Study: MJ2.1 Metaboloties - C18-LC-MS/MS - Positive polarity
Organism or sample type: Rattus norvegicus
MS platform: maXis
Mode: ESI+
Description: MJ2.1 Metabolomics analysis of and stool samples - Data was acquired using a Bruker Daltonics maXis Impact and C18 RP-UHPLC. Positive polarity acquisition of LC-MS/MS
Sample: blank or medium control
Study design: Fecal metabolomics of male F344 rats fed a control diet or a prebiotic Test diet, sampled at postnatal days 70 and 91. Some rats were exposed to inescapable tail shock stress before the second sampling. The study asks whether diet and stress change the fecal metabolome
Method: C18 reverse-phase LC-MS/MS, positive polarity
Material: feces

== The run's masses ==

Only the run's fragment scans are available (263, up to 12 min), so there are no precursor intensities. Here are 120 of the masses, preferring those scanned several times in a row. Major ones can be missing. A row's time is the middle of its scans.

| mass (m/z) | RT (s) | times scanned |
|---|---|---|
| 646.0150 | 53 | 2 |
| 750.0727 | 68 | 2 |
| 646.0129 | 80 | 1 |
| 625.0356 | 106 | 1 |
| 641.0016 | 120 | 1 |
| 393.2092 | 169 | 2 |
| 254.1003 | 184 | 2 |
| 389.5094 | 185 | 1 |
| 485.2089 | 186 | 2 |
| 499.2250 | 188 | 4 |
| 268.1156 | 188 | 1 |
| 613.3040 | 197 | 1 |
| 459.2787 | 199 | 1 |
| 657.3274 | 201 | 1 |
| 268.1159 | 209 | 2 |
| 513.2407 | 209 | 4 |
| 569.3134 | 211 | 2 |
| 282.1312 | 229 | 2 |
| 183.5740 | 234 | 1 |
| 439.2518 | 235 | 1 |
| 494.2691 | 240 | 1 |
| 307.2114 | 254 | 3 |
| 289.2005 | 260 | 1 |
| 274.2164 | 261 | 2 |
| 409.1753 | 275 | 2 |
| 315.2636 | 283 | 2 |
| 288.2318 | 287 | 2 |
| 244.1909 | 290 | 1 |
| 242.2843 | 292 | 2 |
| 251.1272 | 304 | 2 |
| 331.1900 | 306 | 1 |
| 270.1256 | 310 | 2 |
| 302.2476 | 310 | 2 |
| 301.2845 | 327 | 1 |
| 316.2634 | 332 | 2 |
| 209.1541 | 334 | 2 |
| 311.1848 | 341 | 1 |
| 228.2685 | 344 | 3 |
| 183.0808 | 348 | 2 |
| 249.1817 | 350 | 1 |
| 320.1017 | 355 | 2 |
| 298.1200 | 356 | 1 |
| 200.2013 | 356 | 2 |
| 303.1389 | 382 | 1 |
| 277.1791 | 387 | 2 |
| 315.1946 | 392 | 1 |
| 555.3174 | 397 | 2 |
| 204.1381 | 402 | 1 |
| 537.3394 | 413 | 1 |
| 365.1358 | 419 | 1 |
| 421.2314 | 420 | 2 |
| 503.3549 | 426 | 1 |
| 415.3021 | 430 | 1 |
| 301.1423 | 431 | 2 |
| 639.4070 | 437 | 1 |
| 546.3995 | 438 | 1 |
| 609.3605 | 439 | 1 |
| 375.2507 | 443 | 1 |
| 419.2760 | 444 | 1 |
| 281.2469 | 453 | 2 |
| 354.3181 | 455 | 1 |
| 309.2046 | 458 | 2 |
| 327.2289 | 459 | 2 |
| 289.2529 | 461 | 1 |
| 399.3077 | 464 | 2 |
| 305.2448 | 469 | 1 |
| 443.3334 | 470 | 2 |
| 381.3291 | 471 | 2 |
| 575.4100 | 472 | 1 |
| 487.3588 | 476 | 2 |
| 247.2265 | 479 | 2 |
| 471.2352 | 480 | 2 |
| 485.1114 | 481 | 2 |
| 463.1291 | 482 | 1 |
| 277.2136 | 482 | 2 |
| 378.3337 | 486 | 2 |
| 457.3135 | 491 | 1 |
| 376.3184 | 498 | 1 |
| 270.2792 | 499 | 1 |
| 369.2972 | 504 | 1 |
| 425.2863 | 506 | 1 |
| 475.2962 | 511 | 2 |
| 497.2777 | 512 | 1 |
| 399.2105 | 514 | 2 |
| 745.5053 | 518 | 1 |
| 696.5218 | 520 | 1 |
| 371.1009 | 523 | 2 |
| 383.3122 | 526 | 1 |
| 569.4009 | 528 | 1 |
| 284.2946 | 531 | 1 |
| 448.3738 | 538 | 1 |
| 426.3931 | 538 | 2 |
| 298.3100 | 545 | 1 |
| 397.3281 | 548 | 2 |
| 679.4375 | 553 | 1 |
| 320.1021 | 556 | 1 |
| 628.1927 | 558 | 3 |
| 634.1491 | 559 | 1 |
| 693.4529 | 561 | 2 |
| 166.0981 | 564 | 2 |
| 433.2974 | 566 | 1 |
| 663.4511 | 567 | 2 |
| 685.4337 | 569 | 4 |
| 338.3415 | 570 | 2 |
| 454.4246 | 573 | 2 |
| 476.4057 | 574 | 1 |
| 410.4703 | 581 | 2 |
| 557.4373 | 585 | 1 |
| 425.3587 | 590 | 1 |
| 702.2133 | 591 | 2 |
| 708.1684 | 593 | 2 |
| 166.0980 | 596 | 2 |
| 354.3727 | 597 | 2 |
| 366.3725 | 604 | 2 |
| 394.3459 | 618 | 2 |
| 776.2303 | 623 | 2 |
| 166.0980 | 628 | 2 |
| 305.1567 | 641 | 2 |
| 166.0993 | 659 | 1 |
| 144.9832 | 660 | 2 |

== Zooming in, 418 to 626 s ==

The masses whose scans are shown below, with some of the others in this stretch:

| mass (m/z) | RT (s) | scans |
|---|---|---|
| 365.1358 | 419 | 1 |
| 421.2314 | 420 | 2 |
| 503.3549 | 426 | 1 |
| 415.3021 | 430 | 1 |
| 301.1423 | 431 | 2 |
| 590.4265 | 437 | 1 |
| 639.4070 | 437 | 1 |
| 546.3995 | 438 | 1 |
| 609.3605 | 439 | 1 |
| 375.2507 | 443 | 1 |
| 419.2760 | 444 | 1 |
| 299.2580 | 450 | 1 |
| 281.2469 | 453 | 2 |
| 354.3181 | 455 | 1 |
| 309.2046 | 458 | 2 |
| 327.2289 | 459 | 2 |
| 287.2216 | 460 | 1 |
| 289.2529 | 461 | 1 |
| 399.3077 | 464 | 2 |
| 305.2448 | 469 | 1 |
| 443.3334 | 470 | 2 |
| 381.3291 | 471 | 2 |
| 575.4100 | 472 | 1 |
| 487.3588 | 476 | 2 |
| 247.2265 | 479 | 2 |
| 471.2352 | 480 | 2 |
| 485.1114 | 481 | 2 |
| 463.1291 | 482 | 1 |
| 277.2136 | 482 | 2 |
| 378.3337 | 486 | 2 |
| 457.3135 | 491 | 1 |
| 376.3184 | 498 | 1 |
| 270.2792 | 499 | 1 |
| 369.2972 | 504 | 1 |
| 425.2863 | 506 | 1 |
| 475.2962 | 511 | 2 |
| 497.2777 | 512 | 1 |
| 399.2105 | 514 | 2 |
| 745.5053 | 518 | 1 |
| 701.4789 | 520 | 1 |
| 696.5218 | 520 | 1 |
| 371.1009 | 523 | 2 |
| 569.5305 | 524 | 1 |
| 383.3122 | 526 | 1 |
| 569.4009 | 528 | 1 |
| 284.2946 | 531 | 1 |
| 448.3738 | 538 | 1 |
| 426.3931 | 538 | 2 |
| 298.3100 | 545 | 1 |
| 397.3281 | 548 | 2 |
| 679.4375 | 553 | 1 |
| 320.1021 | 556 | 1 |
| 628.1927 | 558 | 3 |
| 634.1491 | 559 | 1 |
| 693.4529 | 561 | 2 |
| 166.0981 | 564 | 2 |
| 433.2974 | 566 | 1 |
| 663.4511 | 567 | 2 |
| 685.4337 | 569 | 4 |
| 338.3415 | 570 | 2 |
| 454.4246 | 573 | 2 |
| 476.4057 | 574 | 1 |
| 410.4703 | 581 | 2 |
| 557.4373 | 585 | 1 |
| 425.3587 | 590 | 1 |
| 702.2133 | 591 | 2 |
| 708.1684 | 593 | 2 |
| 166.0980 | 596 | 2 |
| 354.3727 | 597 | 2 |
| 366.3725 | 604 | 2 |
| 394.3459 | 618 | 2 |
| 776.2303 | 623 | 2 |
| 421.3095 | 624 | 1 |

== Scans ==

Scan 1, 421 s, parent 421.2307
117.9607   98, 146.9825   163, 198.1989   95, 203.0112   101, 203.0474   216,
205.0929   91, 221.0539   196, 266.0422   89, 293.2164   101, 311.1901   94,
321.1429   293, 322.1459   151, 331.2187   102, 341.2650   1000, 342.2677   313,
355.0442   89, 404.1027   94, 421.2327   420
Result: Likely formula C18H39O7P ([M+Na]+, ion C18H39NaO7P+). Likely class: Organic phosphoric acids and derivatives. This scan alone may not settle the call.
Annotated peaks:
  m/z 146.9825 C2H5NaO4P+
  m/z 221.0539 C6H15NaO5P+
  m/z 321.1429 C12H27NaO6P+ (loss of C6H12O)
  m/z 341.2650 C18H38NaO4+ (loss of HPO3)
  m/z 421.2327 C18H39NaO7P+ (precursor)
Possible structures for C18H39O7P [M+Na]+ (probability):
  Tri(butoxyethyl)phosphate, CCCCOCCOP(=O)(OCCOCCCC)OCCOCCCC, p=16%
  none of these, p=84%

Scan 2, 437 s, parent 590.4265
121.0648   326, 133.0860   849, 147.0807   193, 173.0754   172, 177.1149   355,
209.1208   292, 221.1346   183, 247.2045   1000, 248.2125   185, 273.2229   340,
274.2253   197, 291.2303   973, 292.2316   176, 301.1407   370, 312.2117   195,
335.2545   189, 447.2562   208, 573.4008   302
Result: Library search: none. No confident formula. Precursor loses NH3 to 573.4008. By mass alone: 133.0860 C6H13O3+, 121.0648 C8H9O+. Often a marker: 133.0860 (polyethylene glycol unit); isomers are possible.

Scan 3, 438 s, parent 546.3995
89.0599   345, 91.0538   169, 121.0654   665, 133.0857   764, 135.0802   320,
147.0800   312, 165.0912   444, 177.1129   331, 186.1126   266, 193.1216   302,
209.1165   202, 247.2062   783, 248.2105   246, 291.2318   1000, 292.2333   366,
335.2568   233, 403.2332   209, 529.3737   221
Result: Composition C29H56NO8+; not identified further. Likely class: Phenol ethers.
Annotated peaks:
  m/z 91.0538 C7H7+
  m/z 121.0654 C8H9O+
  m/z 135.0802 C9H11O+
  m/z 147.0800 C10H11O+
  m/z 165.0912 C10H13O2+
  m/z 186.1126 C9H16NO3+
  m/z 193.1216 C12H17O2+
  m/z 209.1165 C12H17O3+
  m/z 247.2062 C17H27O+
  m/z 291.2318 C19H31O2+
  m/z 403.2332 C20H35O8+ (loss of C9H21N)
  m/z 529.3737 C29H53O8+ (loss of NH3)

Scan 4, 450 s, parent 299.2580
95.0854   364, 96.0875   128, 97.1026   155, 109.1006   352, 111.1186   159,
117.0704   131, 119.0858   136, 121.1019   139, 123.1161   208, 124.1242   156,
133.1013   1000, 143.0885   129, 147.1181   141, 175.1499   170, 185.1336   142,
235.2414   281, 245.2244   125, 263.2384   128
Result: Composition C18H35O3+; not identified further.
Annotated peaks:
  m/z 95.0854 C7H11+
  m/z 109.1006 C8H13+ (loss of C10H22O3)
  m/z 117.0704 C9H9+
  m/z 119.0858 C9H11+
  m/z 121.1019 C9H13+
  m/z 123.1161 C9H15+ (loss of C9H20O3)
  m/z 133.1013 C10H13+
  m/z 235.2414 C17H31+ (loss of CH2O2 + H2O)
Possible structures for C18H34O3 [M+H]+ (probability):
  rosaprostol, CCCCCCC1CCC(O)C1CCCCCCC(=O)O, p=7%
  none of these, p=93%

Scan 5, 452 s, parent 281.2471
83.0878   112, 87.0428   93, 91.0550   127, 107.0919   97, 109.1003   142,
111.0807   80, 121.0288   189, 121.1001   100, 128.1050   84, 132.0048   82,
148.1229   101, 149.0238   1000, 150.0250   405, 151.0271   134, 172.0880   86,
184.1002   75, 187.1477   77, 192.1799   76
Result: Ion formula probably C18H33O2+. Some main peaks are unassigned, so the spectrum may be mixed.

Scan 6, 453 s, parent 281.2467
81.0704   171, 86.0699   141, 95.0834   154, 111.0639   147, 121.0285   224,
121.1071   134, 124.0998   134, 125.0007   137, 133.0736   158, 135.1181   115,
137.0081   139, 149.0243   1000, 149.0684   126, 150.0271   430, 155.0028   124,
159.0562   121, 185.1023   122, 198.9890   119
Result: Ion formula probably C18H33O2+. This scan alone may not settle the call. Some main peaks are unassigned, so the spectrum may be mixed.

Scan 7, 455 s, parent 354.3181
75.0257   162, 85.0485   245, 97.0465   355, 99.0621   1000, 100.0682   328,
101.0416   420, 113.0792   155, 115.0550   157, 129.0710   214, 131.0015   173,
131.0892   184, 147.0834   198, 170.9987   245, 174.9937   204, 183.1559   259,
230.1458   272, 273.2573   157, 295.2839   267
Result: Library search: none. No confident formula. By mass alone: 115.0550 C9H7+.

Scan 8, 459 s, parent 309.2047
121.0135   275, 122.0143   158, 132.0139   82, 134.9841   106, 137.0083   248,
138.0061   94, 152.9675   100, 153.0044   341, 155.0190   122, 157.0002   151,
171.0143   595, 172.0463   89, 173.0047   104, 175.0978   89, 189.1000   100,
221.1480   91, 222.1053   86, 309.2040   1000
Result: Ion formula probably C16H30NaO4+. This ion alone may not settle the call. Some main peaks are unassigned, so the spectrum may be mixed.

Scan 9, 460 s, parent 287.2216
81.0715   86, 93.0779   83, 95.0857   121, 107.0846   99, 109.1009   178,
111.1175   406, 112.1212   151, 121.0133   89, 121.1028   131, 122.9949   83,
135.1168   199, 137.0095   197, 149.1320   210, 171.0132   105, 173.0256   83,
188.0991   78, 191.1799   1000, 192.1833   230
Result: Likely formula C16H30O4 ([M+H]+, ion C16H31O4+).
Annotated peaks:
  m/z 95.0857 C7H11+ (loss of C9H20O4)
  m/z 107.0846 C8H11+
  m/z 109.1009 C8H13+ (loss of C8H18O4)
  m/z 111.1175 C8H15+ (loss of C8H16O4)
  m/z 135.1168 C10H15+
  m/z 149.1320 C11H17+
  m/z 191.1799 C14H23+

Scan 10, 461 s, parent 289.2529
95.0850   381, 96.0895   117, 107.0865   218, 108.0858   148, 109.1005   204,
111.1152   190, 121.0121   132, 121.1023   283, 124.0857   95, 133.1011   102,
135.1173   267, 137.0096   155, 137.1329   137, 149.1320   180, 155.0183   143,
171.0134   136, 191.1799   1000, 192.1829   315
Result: Ion formula probably C20H33O+.
Annotated peaks:
  m/z 95.0850 C7H11+ (loss of C13H22O)
  m/z 107.0865 C8H11+ (loss of C12H22O)
  m/z 109.1005 C8H13+ (loss of C12H20O)
  m/z 133.1011 C10H13+ (loss of C10H20O)
  m/z 135.1173 C10H15+ (loss of C10H18O)
  m/z 137.1329 C10H17+ (loss of C10H16O)
  m/z 149.1320 C11H17+ (loss of C9H16O)
  m/z 191.1799 C14H23+ (loss of C6H10O)
Possible structures (probability):
  C=C1CCC2C(C)(C)CCCC2(C)C1CC=C(CO)CCO as [M+H-H2O]+, p=14%
  C=C1CCCC2C1(C)CCC(C)C2(C)CC=C(CO)CCO as [M+H-H2O]+, p=13%
  C=CCCC(=O)CC1C(=C)CCC2C(C)(C)CCCC12C as [M+H]+, p=5%
  CC(=CCO)C(O)CC1(C)C(C)CCC2(C)C(C)=CCCC21 as [M+H-H2O]+, p=4%
  none of these, p=64%

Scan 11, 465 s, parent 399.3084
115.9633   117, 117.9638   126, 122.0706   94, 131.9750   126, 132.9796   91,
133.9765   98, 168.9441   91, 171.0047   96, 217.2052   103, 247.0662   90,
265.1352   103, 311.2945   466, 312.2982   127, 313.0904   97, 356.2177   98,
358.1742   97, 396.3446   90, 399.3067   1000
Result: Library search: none. No confident formula. By mass alone: 122.0706 C6H8N3+.

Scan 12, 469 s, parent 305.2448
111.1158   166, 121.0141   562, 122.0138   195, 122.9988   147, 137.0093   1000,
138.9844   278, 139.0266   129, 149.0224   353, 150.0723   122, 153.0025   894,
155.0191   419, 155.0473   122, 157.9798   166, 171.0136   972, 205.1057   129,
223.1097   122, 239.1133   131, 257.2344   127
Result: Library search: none. No confident formula.

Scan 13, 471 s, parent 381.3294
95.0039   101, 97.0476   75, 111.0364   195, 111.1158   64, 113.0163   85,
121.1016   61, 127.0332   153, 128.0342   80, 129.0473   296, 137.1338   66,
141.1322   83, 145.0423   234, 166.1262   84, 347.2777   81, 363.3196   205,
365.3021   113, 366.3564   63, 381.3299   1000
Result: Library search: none. No confident formula. Precursor loses H2O to 363.3196. By mass alone: 128.0342 C5H6NO3+, 121.1016 C9H13+.

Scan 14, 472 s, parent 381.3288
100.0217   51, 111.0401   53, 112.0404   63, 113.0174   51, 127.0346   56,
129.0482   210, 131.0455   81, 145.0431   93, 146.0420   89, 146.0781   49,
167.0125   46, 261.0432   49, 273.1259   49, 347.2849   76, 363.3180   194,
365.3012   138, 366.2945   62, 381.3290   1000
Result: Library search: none. No confident formula. Precursor loses H2O to 363.3180.

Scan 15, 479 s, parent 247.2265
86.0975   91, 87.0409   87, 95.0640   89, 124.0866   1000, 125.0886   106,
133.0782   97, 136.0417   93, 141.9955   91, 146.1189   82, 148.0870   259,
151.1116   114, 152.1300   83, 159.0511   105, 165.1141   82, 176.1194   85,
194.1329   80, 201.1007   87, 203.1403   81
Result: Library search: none. No confident formula.

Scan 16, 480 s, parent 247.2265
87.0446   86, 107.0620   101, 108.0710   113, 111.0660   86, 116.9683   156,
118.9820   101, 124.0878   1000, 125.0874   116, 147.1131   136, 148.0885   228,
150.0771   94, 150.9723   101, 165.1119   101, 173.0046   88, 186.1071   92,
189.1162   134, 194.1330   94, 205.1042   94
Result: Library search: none. No confident formula.

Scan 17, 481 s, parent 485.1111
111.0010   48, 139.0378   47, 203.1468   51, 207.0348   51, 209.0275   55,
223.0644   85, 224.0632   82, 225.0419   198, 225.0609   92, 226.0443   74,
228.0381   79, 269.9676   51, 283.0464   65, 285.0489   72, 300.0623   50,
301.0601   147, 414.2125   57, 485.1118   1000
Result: Likely siloxane background ion.

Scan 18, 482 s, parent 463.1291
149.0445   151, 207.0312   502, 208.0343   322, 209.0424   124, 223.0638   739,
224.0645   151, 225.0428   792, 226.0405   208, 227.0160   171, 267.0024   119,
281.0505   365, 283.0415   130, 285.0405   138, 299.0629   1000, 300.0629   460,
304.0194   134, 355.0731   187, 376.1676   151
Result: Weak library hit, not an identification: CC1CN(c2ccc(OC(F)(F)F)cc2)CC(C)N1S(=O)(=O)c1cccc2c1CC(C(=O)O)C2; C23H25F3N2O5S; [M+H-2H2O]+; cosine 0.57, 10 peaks. No confident formula.

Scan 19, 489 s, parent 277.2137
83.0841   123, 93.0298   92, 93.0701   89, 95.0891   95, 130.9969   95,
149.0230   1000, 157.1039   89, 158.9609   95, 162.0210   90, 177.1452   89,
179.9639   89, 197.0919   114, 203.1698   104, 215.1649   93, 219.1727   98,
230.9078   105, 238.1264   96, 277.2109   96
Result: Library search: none. No confident formula.

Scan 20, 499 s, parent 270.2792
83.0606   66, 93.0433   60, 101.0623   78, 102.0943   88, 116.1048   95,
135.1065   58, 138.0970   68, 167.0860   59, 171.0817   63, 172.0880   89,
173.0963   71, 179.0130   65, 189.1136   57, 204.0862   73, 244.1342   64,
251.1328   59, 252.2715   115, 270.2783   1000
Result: Ion formula probably C17H36NO+.

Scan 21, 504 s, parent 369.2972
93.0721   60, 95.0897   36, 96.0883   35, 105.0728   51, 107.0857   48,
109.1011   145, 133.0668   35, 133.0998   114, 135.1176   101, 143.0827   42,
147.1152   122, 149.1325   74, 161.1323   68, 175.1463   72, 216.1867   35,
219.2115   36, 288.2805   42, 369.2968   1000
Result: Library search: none. No confident formula. By mass alone: 161.1323 C12H17+, 149.1325 C11H17+, 135.1176 C10H15+, 109.1011 C8H13+, 107.0857 C8H11+.

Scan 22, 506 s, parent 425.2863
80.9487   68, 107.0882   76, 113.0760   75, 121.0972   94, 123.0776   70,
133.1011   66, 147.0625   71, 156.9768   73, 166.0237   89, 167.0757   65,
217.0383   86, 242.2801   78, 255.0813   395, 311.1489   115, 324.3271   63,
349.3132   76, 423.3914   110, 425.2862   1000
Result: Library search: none. No confident formula. By mass alone: 133.1011 C10H13+, 121.0972 C4H13N2O2+.

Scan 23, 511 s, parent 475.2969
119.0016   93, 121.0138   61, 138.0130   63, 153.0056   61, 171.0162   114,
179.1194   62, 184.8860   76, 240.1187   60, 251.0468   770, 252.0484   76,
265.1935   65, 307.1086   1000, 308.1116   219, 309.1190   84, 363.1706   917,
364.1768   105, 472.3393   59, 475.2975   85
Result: Ion formula probably C28H44O4P+. The call may need more than this one scan.
Annotated peaks:
  m/z 251.0468 C12H12O4P+
  m/z 265.1935 C13H30O3P+
  m/z 307.1086 C16H20O4P+ (loss of C12H24)
  m/z 363.1706 C20H28O4P+ (loss of C8H16)
  m/z 475.2975 C28H44O4P+ (precursor)
Possible structures for C28H43O4P [M+H]+ (probability):
  bis(2,4-ditert-butylphenyl) hydrogen phosphate, CC(C)(C)c1ccc(OP(=O)(O)Oc2ccc(C(C)(C)C)cc2C(C)(C)C)c(C(C)(C)C)c1, p=19%
  bis(3,5-ditert-butyl-4-hydroxyphenyl)phosphinic acid, CC(C)(C)c1cc(P(=O)(O)c2cc(C(C)(C)C)c(O)c(C(C)(C)C)c2)cc(C(C)(C)C)c1O, p=3%
  CC(C)(C)c1cc(-c2cc(C(C)(C)C)cc(C(C)(C)C)c2OP(O)O)c(O)c(C(C)(C)C)c1, p=3%
  bis(3,5-ditert-butylphenyl) hydrogen phosphate, CC(C)(C)c1cc(OP(=O)(O)Oc2cc(C(C)(C)C)cc(C(C)(C)C)c2)cc(C(C)(C)C)c1, p=3%
  none of these, p=72%

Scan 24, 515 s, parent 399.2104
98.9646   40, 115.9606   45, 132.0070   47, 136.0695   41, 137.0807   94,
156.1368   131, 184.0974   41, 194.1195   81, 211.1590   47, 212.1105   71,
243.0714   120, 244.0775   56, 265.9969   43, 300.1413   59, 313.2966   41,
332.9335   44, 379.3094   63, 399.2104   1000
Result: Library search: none. No confident formula.

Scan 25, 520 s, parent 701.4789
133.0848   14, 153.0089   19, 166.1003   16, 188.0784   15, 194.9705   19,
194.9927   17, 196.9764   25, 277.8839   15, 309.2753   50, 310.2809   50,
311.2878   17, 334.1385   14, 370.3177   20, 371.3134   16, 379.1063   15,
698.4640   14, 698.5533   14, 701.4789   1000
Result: Ion formula probably C36H70NaO11+. This ion alone may not settle the call.

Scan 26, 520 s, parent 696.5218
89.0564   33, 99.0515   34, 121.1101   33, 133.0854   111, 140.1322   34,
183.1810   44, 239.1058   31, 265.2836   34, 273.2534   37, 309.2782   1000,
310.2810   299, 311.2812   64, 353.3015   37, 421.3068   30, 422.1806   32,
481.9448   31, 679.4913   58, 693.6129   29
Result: Ion formula probably C36H74NO11+. This scan alone may not settle the call.
Annotated peaks:
  m/z 133.0854 C6H13O3+
  m/z 309.2782 C20H37O2+
Possible structures for C36H70O11 [M+NH4]+ (probability):
  CCCCCCCCC=CCCCCCCCC(=O)OCCOCCOCCOCCOCCOCCOCCOCCOCCO, p=25%
  none of these, p=75%

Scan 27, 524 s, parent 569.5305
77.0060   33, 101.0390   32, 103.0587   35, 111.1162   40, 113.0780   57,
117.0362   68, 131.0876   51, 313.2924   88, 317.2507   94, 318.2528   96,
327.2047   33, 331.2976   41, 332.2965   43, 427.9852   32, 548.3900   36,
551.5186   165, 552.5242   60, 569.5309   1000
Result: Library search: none. No confident formula. Precursor loses H2O to 551.5186. By mass alone: 111.1162 C8H15+, 101.0390 C8H5+.

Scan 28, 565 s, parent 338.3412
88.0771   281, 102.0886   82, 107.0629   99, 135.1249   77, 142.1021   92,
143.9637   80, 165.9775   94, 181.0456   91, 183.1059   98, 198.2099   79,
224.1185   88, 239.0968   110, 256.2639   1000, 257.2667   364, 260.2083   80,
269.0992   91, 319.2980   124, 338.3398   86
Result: Composition C22H44NO+; not identified further.
Annotated peaks:
  m/z 256.2639 C16H34NO+ (loss of C6H10)
  m/z 338.3398 C22H44NO+ (precursor)

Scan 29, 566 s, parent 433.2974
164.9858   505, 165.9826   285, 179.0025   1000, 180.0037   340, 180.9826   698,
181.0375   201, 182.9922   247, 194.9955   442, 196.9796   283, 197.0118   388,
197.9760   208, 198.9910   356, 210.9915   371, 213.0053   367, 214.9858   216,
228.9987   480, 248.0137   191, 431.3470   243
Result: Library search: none. No confident formula.

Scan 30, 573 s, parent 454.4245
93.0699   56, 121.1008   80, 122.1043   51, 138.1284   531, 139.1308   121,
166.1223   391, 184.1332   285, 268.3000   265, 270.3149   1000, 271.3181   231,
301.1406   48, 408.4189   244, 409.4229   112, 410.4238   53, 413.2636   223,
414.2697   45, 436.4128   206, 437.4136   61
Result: [M+H]+ of C28H55NO3; a weak lead is 10-(octadecylamino)-10-oxodecanoic acid, CCCCCCCCCCCCCCCCCCNC(=O)CCCCCCCCC(=O)O or something close to it. Likely class: Fatty Acyls.
Annotated peaks:
  m/z 93.0699 C7H9+
  m/z 121.1008 C9H13+
  m/z 138.1284 C9H16N+
  m/z 166.1223 C10H16NO+
  m/z 184.1332 C10H18NO2+
  m/z 268.3000 C18H38N+ (loss of C10H18O3)
  m/z 270.3149 C18H40N+ (loss of C10H16O3)
  m/z 408.4189 C27H54NO+ (loss of CH2O2)
  m/z 436.4128 C28H54NO2+ (loss of H2O)

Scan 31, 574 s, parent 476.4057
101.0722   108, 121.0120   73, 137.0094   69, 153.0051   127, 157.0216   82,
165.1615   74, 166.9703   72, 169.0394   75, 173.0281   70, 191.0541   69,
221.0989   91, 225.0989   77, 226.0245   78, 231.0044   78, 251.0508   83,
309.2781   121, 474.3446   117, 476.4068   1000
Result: Comes out with scan 30, and together they fit one molecule, C28H55NO3, as [M+H]+ there and [M+Na]+ here. The ion is then C28H55NNaO3+.

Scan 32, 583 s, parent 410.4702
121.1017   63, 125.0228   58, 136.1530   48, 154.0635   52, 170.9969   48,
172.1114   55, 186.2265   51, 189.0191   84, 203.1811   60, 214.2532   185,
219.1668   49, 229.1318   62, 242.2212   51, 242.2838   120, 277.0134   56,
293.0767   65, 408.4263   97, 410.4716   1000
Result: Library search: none. No confident formula. By mass alone: 172.1114 C12H14N+, 121.1017 C9H13+.

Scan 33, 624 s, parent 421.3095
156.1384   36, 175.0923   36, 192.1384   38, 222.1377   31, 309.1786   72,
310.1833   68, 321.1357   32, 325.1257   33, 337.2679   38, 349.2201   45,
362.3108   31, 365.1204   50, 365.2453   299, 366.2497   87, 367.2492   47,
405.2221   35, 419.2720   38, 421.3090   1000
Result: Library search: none. No confident formula. By mass alone: 156.1384 C9H18NO+.

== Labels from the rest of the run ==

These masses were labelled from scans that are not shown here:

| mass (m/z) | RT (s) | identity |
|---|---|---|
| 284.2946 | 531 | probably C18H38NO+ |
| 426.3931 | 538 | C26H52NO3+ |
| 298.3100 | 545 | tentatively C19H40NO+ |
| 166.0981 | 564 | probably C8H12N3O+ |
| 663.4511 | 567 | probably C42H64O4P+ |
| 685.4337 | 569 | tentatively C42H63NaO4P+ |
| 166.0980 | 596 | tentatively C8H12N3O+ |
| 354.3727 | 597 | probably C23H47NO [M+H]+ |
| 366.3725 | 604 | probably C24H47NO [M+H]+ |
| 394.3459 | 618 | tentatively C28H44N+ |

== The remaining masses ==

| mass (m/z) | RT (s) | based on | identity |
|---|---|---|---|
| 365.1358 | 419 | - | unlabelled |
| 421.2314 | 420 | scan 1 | probably C18H39O7P [M+Na]+ |
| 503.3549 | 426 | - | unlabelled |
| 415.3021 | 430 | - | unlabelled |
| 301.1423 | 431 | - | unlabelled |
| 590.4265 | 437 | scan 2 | unlabelled |
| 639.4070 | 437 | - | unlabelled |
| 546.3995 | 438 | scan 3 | C29H56NO8+ |
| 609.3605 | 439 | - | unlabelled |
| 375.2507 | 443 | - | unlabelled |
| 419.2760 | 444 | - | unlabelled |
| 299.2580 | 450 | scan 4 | C18H35O3+ |
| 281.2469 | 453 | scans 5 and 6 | tentatively C18H33O2+ (the spectrum may be mixed) |
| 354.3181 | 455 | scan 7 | unlabelled |
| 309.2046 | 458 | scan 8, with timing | probably [M+Na]+ of the molecule that gives 287.2216 (C16H30O4) |
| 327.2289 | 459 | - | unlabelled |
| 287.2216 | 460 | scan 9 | probably C16H30O4 [M+H]+ |
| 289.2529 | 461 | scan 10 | tentatively C20H33O+ |
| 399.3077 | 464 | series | probably an ethoxylated polymer, in a series 44.026 Da apart in neutral mass |
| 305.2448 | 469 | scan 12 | unlabelled |
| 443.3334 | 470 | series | probably an ethoxylated polymer, in a series 44.026 Da apart in neutral mass |
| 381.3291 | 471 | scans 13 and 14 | unlabelled |
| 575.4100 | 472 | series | probably an ethoxylated polymer, in a series 44.026 Da apart in neutral mass |
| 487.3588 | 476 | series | probably an ethoxylated polymer, in a series 44.026 Da apart in neutral mass |
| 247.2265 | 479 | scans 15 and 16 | unlabelled |
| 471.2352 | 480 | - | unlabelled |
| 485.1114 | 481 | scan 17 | probably a siloxane background ion |
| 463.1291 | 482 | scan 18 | unlabelled |
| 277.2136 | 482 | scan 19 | unlabelled |
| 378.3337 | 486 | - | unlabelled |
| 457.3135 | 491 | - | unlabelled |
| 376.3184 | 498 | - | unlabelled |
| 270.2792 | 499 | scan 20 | tentatively C17H36NO+ |
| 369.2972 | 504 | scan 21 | unlabelled |
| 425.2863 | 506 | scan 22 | unlabelled |
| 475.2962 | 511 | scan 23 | tentatively C28H44O4P+ |
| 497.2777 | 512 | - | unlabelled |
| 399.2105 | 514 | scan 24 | unlabelled |
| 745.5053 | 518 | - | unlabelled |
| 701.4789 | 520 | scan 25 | tentatively C36H70NaO11+ |
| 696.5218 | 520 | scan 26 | tentatively C36H74NO11+ |
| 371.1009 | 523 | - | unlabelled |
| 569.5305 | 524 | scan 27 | unlabelled |
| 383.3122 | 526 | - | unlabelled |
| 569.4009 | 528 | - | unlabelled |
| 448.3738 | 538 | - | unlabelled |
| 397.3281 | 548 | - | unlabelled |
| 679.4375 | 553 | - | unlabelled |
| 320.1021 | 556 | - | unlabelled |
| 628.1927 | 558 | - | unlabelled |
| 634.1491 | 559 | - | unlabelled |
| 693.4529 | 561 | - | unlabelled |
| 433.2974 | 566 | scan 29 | unlabelled |
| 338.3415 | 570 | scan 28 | C22H44NO+ |
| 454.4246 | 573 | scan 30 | tentatively 10-(octadecylamino)-10-oxodecanoic acid or an isomer, C28H55NO3 [M+H]+, usually a lab contaminant |
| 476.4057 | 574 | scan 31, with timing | probably [M+Na]+ of the molecule that gives 454.4246 (tentatively 10-(octadecylamino)-10-oxodecanoic acid or an isomer), usually a lab contaminant |
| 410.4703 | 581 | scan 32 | unlabelled |
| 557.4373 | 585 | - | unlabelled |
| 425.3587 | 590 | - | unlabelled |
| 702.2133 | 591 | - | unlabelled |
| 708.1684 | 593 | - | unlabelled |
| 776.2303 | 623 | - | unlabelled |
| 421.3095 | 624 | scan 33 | unlabelled |

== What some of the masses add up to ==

- At 460 s, 2 masses probably come from one molecule, C16H30O4: 287.2216 [M+H]+ and 309.2046 [M+Na]+.
- At 573 s, 2 masses probably come from one molecule, tentatively 10-(octadecylamino)-10-oxodecanoic acid or an isomer (C28H55NO3), usually a lab contaminant: 454.4246 [M+H]+ and 476.4057 [M+Na]+.